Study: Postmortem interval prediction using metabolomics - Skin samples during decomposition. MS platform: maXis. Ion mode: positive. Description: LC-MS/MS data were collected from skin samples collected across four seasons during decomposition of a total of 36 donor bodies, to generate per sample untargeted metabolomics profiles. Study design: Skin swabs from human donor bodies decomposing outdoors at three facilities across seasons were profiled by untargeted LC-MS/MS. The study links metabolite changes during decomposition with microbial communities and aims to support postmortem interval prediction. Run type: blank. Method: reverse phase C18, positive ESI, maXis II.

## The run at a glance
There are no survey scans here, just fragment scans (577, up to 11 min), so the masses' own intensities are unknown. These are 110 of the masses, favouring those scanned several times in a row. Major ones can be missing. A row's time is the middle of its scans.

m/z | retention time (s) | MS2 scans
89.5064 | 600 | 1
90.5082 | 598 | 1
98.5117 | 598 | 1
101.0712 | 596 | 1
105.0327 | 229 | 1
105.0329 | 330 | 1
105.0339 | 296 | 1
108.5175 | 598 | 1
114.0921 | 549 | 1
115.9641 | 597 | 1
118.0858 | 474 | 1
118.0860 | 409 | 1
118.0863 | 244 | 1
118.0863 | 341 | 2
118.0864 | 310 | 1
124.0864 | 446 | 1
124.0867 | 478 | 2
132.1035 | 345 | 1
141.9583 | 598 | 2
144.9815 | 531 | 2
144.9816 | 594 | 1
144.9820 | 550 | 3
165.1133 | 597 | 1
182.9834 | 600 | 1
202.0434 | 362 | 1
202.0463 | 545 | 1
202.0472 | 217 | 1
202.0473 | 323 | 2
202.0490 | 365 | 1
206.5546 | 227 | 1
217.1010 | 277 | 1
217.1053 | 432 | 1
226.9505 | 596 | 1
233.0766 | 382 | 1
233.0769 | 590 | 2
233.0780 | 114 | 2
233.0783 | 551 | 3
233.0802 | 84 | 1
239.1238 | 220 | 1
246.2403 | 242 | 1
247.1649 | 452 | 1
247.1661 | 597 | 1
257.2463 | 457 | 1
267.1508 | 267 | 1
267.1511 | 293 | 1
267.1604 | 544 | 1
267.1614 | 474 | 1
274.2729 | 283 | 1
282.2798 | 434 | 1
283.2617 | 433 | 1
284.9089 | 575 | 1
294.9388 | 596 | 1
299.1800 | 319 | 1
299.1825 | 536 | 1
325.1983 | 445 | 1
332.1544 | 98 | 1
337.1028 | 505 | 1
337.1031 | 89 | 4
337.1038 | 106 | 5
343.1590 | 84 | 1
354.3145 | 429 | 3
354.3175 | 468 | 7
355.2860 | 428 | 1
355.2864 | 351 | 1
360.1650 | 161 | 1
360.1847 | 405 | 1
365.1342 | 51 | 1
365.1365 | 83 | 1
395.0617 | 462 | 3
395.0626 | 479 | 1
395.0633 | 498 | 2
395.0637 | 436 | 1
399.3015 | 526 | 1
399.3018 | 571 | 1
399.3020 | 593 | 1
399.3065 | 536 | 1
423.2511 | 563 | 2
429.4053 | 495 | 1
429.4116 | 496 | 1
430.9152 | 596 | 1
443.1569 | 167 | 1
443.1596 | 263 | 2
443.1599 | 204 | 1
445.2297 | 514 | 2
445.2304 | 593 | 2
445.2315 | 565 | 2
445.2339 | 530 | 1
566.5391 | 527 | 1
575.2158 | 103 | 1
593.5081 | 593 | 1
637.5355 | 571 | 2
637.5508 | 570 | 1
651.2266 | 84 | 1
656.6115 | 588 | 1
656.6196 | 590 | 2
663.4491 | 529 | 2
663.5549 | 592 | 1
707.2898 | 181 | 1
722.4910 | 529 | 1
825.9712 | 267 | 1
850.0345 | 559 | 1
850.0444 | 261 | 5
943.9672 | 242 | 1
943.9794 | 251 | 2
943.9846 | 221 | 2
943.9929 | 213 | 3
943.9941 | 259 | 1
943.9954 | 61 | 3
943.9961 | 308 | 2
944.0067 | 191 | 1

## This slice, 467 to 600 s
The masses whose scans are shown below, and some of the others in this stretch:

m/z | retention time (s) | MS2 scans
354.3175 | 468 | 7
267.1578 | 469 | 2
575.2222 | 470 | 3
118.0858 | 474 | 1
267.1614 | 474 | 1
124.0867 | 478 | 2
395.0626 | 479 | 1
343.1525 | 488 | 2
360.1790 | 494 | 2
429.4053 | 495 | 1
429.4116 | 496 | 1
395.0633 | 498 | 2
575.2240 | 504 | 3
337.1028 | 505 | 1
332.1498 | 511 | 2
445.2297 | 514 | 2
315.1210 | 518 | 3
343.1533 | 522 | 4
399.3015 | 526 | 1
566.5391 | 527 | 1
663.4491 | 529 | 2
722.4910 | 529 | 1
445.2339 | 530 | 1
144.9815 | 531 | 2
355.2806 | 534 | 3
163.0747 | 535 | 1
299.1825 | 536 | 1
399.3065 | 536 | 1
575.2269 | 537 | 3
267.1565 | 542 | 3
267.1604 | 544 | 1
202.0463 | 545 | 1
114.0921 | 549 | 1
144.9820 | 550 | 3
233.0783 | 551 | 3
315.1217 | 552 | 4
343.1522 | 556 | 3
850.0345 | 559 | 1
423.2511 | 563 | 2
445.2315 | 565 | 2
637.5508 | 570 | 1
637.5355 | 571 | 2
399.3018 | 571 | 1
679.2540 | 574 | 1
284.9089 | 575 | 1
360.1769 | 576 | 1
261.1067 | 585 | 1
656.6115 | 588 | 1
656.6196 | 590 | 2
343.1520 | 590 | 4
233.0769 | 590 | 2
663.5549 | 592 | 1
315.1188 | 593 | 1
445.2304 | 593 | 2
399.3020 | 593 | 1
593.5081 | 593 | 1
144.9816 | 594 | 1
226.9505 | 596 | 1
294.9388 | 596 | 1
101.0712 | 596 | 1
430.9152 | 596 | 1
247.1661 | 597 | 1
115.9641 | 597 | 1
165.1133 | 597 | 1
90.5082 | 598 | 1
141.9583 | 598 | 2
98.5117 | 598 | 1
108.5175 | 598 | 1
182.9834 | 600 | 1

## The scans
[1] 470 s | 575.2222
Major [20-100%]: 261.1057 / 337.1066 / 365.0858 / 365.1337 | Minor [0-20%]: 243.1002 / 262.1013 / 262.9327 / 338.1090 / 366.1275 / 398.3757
Likely formula C31H36O9 ([M+Na]+, ion C31H36NaO9+).
Peaks:
  365.1337 C20H22NaO5+

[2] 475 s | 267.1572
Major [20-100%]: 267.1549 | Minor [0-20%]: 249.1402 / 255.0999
Composition C13H24NaO4+; not identified further. A better scan would help confirm this.

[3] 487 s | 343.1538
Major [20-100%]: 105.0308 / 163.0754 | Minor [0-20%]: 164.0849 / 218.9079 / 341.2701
[M+H]+ of C20H22O5, probably Di(propylene glycol) dibenzoate, CC(COCC(C)OC(=O)c1ccccc1)OC(=O)c1ccccc1. A better scan would help confirm this.
Chance of each structure for C20H22O5 [M+H]+:
  Di(propylene glycol) dibenzoate, CC(COCC(C)OC(=O)c1ccccc1)OC(=O)c1ccccc1, p=76%
  2-(2-benzoyloxypropoxy)propyl benzoate, CC(COC(=O)c1ccccc1)OCC(C)OC(=O)c1ccccc1, p=3%
  not listed, p=21%
Peaks:
  163.0754 C10H11O2+ (piece *CC(C)OC(=O)c1ccccc1)

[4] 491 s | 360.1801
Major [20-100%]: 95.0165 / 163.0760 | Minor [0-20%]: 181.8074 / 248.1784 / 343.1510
Tentative composition C20H26NO5+.
Peaks:
  343.1510 C20H23O5+ (NH3 lost)
  163.0760 C10H11O2+

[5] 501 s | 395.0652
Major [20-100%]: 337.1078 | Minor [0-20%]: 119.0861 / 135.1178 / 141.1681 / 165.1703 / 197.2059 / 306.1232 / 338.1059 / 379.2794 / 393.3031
By mass alone: 135.1178 C10H15+, 119.0861 C9H11+. No confident formula. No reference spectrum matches.

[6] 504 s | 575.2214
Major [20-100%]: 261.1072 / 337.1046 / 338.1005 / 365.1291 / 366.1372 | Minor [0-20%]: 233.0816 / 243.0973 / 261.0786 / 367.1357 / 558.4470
Likely formula C31H36O9 ([M+Na]+, ion C31H36NaO9+).
Peaks:
  261.1072 C13H18NaO4+
  261.0786 C14H13O5+
  243.0973 C13H16NaO3+
  233.0816 C13H13O4+

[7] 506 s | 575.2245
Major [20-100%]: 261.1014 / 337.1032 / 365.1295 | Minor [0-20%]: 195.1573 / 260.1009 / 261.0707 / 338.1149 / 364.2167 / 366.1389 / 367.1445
Likely formula C31H36O9 ([M+Na]+, ion C31H36NaO9+). A better scan would help confirm this.
Peaks:
  337.1032 C18H18NaO5+

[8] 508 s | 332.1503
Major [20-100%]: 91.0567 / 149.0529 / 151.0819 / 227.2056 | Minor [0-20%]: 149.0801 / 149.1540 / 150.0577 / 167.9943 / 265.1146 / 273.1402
Tentative composition C18H22NO5+. A better scan would help confirm this. Some main peaks are unassigned, so the spectrum may be mixed.

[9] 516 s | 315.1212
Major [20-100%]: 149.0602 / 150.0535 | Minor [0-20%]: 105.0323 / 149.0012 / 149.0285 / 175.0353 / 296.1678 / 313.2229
Tentatively Diethylene glycol dibenzoate, O=C(OCCOCCOC(=O)c1ccccc1)c1ccccc1 (C18H18O5, [M+H]+).
Chance of each structure for C18H18O5 [M+H]+:
  Diethylene glycol dibenzoate, O=C(OCCOCCOC(=O)c1ccccc1)c1ccccc1, p=52%
  not listed, p=48%
Peaks:
  149.0602 C9H9O2+
  105.0323 C7H5O+

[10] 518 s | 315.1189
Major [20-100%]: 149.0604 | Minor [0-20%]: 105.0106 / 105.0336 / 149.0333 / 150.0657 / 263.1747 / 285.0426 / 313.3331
[M+H]+ of C18H18O5, probably Diethylene glycol dibenzoate, O=C(OCCOCCOC(=O)c1ccccc1)c1ccccc1. A better scan would help confirm this.
Chance of each structure for C18H18O5 [M+H]+:
  Diethylene glycol dibenzoate, O=C(OCCOCCOC(=O)c1ccccc1)c1ccccc1, p=87%
  not listed, p=13%
Peaks:
  149.0604 C9H9O2+ (piece *CCOC(=O)c1ccccc1)
  105.0336 C7H5O+ benzoyl

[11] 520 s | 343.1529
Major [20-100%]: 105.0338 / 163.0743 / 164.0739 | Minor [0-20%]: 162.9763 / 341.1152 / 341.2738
Tentatively Di(propylene glycol) dibenzoate, CC(COCC(C)OC(=O)c1ccccc1)OC(=O)c1ccccc1 (C20H22O5, [M+H]+). Class: Benzene and substituted derivatives.
Chance of each structure for C20H22O5 [M+H]+:
  Di(propylene glycol) dibenzoate, CC(COCC(C)OC(=O)c1ccccc1)OC(=O)c1ccccc1, p=61%
  2-(2-benzoyloxypropoxy)propyl benzoate, CC(COC(=O)c1ccccc1)OCC(C)OC(=O)c1ccccc1, p=11%
  3-(3-benzoyloxypropoxy)propyl benzoate, O=C(OCCCOCCCOC(=O)c1ccccc1)c1ccccc1, p=10%
  2-(1-benzoyloxypropan-2-yloxy)propyl benzoate, CC(COC(=O)c1ccccc1)OC(C)COC(=O)c1ccccc1, p=9%
  not listed, p=9%
Peaks:
  163.0743 C10H11O2+
  105.0338 C7H5O+

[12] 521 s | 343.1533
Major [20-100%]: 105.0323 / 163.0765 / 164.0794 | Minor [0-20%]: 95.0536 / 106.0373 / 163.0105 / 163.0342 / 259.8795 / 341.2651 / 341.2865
[M+H]+ of C20H22O5, probably Di(propylene glycol) dibenzoate, CC(COCC(C)OC(=O)c1ccccc1)OC(=O)c1ccccc1. A better scan would help confirm this.
Chance of each structure for C20H22O5 [M+H]+:
  Di(propylene glycol) dibenzoate, CC(COCC(C)OC(=O)c1ccccc1)OC(=O)c1ccccc1, p=76%
  3-(3-benzoyloxypropoxy)propyl benzoate, O=C(OCCCOCCCOC(=O)c1ccccc1)c1ccccc1, p=7%
  2-(2-benzoyloxypropoxy)propyl benzoate, CC(COC(=O)c1ccccc1)OCC(C)OC(=O)c1ccccc1, p=6%
  not listed, p=11%
Peaks:
  163.0765 C10H11O2+ (piece *CC(C)OC(=O)c1ccccc1)
  105.0323 C7H5O+ benzoyl

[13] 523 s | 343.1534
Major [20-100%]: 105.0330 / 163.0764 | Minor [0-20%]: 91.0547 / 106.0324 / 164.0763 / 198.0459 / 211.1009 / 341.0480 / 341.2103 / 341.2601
[M+H]+ of C20H22O5, probably Di(propylene glycol) dibenzoate, CC(COCC(C)OC(=O)c1ccccc1)OC(=O)c1ccccc1.
Chance of each structure for C20H22O5 [M+H]+:
  Di(propylene glycol) dibenzoate, CC(COCC(C)OC(=O)c1ccccc1)OC(=O)c1ccccc1, p=72%
  3-(3-benzoyloxypropoxy)propyl benzoate, O=C(OCCCOCCCOC(=O)c1ccccc1)c1ccccc1, p=12%
  2-(2-benzoyloxypropoxy)propyl benzoate, CC(COC(=O)c1ccccc1)OCC(C)OC(=O)c1ccccc1, p=11%
  not listed, p=5%
Peaks:
  163.0764 C10H11O2+ (piece *CC(C)OC(=O)c1ccccc1)
  105.0330 C7H5O+ benzoyl
  91.0547 C7H7+

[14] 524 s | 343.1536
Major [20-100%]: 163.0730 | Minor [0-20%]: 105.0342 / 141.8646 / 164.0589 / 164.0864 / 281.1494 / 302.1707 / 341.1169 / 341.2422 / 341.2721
[M+H]+ of C20H22O5, probably Di(propylene glycol) dibenzoate, CC(COCC(C)OC(=O)c1ccccc1)OC(=O)c1ccccc1. Some main peaks are unassigned, so the spectrum may be mixed.

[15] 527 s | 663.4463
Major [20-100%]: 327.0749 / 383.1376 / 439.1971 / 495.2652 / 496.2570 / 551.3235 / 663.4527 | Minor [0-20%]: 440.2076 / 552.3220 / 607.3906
Likely formula C42H63O4P ([M+H]+, ion C42H64O4P+). A better scan would help confirm this.
Chance of each structure for C42H63O4P [M+H]+:
  Tris(2,4-di-tert-butylphenyl)phosphate, CC(C)(C)c1ccc(OP(=O)(Oc2ccc(C(C)(C)C)cc2C(C)(C)C)Oc2ccc(C(C)(C)C)cc2C(C)(C)C)c(C(C)(C)C)c1, p=35%
  tris(2,6-ditert-butylphenyl) phosphate, CC(C)(C)c1cccc(C(C)(C)C)c1OP(=O)(Oc1c(C(C)(C)C)cccc1C(C)(C)C)Oc1c(C(C)(C)C)cccc1C(C)(C)C, p=4%
  not listed, p=61%
Peaks:
  663.4527 C42H64O4P+ precursor
  607.3906 C38H56O4P+ (C4H8 lost)
  551.3235 C34H48O4P+
  495.2652 C30H40O4P+
  383.1376 C22H24O4P+
  327.0749 C18H16O4P+

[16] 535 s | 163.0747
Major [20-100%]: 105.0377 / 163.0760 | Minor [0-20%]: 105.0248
Composition C10H11O2+; not identified further. A better scan would help confirm this.

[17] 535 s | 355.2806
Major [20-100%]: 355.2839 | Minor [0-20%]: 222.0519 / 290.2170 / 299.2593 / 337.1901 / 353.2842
Tentative composition C21H39O4+. A better scan would help confirm this.

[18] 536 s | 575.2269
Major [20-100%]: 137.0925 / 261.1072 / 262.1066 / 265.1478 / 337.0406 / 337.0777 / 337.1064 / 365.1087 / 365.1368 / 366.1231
Likely formula C31H36O9 ([M+Na]+, ion C31H36NaO9+). A better scan would help confirm this.
Peaks:
  261.1072 C13H18NaO4+
  137.0925 C7H14NaO+

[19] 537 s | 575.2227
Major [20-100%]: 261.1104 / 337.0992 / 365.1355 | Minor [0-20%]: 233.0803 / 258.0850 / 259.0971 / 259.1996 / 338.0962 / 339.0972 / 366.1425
Likely formula C31H36O9 ([M+Na]+, ion C31H36NaO9+).
Peaks:
  339.0972 C21H16NaO3+

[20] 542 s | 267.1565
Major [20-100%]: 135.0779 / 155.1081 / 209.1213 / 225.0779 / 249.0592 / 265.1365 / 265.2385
Tentative composition C13H24NaO4+. A better scan would help confirm this.

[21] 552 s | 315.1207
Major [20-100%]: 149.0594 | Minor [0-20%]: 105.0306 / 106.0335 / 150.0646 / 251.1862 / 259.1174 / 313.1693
[M+H]+ of C18H18O5, probably Diethylene glycol dibenzoate, O=C(OCCOCCOC(=O)c1ccccc1)c1ccccc1. A better scan would help confirm this.
Chance of each structure for C18H18O5 [M+H]+:
  Diethylene glycol dibenzoate, O=C(OCCOCCOC(=O)c1ccccc1)c1ccccc1, p=87%
  not listed, p=13%
Peaks:
  149.0594 C9H9O2+ (piece *CCOC(=O)c1ccccc1)

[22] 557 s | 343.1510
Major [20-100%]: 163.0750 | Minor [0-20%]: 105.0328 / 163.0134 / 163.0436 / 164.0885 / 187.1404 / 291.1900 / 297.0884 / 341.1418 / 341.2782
[M+H]+ of C20H22O5, probably Di(propylene glycol) dibenzoate, CC(COCC(C)OC(=O)c1ccccc1)OC(=O)c1ccccc1.
Chance of each structure for C20H22O5 [M+H]+:
  Di(propylene glycol) dibenzoate, CC(COCC(C)OC(=O)c1ccccc1)OC(=O)c1ccccc1, p=81%
  not listed, p=19%
Peaks:
  163.0750 C10H11O2+ (piece *CC(C)OC(=O)c1ccccc1)
  105.0328 C7H5O+ benzoyl

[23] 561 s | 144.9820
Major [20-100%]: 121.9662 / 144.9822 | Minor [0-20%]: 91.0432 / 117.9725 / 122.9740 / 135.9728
Tentative composition C5H2N2NaS+. Some main peaks are unassigned, so the spectrum may be mixed.

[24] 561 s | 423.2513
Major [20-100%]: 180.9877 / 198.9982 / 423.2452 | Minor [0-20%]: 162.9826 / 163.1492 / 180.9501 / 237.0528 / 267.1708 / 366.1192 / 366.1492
Tentative composition C20H40O7P+. Some main peaks are unassigned, so the spectrum may be mixed.

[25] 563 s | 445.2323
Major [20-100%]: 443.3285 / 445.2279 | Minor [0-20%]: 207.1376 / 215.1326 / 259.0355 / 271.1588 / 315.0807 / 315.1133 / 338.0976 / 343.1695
Tentative composition C20H39NaO7P+. A better scan would help confirm this.

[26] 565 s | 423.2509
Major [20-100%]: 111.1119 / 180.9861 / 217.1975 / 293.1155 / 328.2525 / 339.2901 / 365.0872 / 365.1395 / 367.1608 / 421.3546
Tentative composition C20H40O7P+. Some main peaks are unassigned, so the spectrum may be mixed.

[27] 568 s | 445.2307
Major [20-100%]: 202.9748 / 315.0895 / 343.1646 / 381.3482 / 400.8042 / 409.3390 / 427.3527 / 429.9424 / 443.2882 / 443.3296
Tentative composition C20H39NaO7P+. This ion alone may not settle the call.

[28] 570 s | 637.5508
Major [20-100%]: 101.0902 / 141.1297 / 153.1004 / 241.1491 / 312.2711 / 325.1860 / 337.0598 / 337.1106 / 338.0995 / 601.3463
Tentative composition C38H73N2O5+. This ion alone may not settle the call.

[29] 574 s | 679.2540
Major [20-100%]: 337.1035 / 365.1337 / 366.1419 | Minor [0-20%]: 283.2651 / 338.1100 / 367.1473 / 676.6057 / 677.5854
Tentative formulas, best first: C26H48O18P+, score 0.09. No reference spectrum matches.

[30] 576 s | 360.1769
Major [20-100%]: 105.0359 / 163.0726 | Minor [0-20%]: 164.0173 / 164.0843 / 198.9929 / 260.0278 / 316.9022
Tentative composition C20H26NO5+. A better scan would help confirm this. Some main peaks are unassigned, so the spectrum may be mixed.

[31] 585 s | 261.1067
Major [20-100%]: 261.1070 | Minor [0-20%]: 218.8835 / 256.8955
Composition C13H18NaO4+; not identified further. This ion alone may not settle the call.

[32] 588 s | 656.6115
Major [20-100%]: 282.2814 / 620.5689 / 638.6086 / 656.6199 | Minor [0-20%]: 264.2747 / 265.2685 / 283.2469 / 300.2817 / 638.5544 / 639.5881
Tentatively the lipid Cer 40:0;O4 (C40H81NO5, [M+H]+).
Peaks:
  656.6199 C40H82NO5+ precursor
  639.5881 C40H79O5+ (NH3 lost)
  638.6086 C40H80NO4+ (H2O lost)
  282.2814 C18H36NO+

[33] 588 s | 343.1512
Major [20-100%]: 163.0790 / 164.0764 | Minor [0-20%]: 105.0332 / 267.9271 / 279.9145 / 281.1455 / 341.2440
Composition C20H23O5+; not identified further. A better scan would help confirm this. Some main peaks are unassigned, so the spectrum may be mixed.

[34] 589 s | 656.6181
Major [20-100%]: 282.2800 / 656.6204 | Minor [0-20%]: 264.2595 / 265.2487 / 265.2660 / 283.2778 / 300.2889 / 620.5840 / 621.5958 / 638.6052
Tentative composition C40H82NO5+.

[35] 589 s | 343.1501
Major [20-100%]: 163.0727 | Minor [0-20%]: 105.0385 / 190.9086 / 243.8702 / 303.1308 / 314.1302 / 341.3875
Composition C20H23O5+; not identified further. A better scan would help confirm this. Some main peaks are unassigned, so the spectrum may be mixed.

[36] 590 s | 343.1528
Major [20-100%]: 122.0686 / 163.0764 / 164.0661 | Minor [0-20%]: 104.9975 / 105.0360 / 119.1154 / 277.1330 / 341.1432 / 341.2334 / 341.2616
Tentatively Di(propylene glycol) dibenzoate, CC(COCC(C)OC(=O)c1ccccc1)OC(=O)c1ccccc1 (C20H22O5, [M+H]+).

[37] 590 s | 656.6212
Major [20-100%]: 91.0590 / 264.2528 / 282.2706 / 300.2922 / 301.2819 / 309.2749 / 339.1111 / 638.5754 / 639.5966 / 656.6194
Tentative composition C40H82NO5+. A better scan would help confirm this.

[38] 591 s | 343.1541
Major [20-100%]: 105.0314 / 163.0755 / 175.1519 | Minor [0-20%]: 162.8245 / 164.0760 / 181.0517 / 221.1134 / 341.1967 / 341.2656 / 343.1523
Composition C20H23O5+; not identified further. A better scan would help confirm this.

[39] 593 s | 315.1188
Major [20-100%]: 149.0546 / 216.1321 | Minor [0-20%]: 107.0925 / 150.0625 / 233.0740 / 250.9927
Tentative composition C18H19O5+. A better scan would help confirm this. Some main peaks are unassigned, so the spectrum may be mixed.

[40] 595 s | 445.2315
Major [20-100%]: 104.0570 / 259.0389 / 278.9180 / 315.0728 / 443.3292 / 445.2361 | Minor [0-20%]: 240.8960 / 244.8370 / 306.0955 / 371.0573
Tentative composition C20H39NaO7P+. A better scan would help confirm this. Some main peaks are unassigned, so the spectrum may be mixed.

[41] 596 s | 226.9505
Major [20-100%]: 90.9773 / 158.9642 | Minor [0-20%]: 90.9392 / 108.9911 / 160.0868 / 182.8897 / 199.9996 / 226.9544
Likely salt cluster ion.

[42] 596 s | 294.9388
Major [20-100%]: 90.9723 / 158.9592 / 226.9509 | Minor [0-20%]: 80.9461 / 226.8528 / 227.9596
Likely salt cluster ion.

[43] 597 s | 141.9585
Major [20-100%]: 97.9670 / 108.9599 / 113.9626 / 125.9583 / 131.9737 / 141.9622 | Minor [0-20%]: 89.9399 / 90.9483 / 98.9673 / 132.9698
Likely inorganic or metal-containing ion. A better scan would help confirm this.

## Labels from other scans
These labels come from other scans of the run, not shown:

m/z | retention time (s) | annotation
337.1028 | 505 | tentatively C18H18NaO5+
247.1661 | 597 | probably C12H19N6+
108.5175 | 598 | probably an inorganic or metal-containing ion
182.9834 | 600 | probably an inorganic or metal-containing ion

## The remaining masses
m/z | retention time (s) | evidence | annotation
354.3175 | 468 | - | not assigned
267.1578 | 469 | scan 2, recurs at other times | probably C13H24NaO4+ (perhaps background, or a peak's tail)
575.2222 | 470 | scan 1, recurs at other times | probably C31H36O9 [M+Na]+ (perhaps background, or a peak's tail)
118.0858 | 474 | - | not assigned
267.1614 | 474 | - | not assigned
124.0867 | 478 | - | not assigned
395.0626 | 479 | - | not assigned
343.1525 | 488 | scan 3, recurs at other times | likely Di(propylene glycol) dibenzoate, C20H22O5 [M+H]+, usually a lab contaminant (perhaps background, or a peak's tail)
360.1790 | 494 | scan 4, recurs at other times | tentatively C20H26NO5+ (perhaps background, or a peak's tail)
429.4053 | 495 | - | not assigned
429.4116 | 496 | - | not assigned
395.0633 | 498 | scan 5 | not assigned
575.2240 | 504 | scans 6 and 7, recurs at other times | probably C31H36O9 [M+Na]+ (perhaps background, or a peak's tail)
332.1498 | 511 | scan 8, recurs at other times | tentatively C18H22NO5+ (the spectrum may be mixed) (perhaps background, or a peak's tail)
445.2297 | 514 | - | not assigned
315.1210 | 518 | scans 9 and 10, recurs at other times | likely Diethylene glycol dibenzoate, C18H18O5 [M+H]+, usually a lab contaminant (perhaps background, or a peak's tail)
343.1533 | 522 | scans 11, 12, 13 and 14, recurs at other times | likely Di(propylene glycol) dibenzoate, C20H22O5 [M+H]+, usually a lab contaminant (perhaps background, or a peak's tail)
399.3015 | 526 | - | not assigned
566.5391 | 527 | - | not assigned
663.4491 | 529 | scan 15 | probably C42H63O4P [M+H]+
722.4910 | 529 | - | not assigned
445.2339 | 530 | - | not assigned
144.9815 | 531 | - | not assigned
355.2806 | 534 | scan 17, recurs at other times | tentatively C21H39O4+ (perhaps background, or a peak's tail)
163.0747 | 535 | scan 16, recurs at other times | probably C10H11O2+ (perhaps background, or a peak's tail)
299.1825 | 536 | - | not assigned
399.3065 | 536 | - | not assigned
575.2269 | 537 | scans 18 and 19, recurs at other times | probably C31H36O9 [M+Na]+ (perhaps background, or a peak's tail)
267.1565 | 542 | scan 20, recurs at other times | tentatively C13H24NaO4+ (perhaps background, or a peak's tail)
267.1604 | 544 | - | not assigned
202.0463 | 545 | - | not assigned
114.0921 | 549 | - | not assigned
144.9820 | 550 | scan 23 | tentatively C5H2N2NaS+ (the spectrum may be mixed)
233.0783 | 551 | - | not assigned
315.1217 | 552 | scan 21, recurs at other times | likely Diethylene glycol dibenzoate, C18H18O5 [M+H]+, usually a lab contaminant (perhaps background, or a peak's tail)
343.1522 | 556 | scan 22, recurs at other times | likely Di(propylene glycol) dibenzoate, C20H22O5 [M+H]+, usually a lab contaminant (perhaps background, or a peak's tail)
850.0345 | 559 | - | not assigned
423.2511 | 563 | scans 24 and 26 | tentatively C20H40O7P+ (the spectrum may be mixed)
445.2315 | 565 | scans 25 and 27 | tentatively C20H39NaO7P+
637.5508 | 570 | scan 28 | tentatively C38H73N2O5+
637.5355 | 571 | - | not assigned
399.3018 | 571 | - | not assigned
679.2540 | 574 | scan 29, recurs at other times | not assigned (perhaps background, or a peak's tail)
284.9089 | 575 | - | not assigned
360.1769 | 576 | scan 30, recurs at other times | tentatively C20H26NO5+ (the spectrum may be mixed) (perhaps background, or a peak's tail)
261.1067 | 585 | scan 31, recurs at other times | probably C13H18NaO4+ (perhaps background, or a peak's tail)
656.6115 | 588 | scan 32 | tentatively Cer 40:0;O4, C40H81NO5 [M+H]+
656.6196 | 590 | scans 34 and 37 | tentatively C40H82NO5+
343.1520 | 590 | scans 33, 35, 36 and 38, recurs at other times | tentatively Di(propylene glycol) dibenzoate, C20H22O5 [M+H]+, usually a lab contaminant (perhaps background, or a peak's tail)
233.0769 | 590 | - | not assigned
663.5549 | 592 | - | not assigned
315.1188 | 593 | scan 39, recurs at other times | tentatively C18H19O5+ (the spectrum may be mixed) (perhaps background, or a peak's tail)
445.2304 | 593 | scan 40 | tentatively C20H39NaO7P+ (the spectrum may be mixed)
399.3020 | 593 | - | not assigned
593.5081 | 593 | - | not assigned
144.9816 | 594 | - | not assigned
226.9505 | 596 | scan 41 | probably a salt cluster ion
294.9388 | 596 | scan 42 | probably a salt cluster ion
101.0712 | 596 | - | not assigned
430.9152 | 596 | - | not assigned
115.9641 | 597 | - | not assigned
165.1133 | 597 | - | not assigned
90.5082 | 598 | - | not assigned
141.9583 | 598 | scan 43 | probably an inorganic or metal-containing ion
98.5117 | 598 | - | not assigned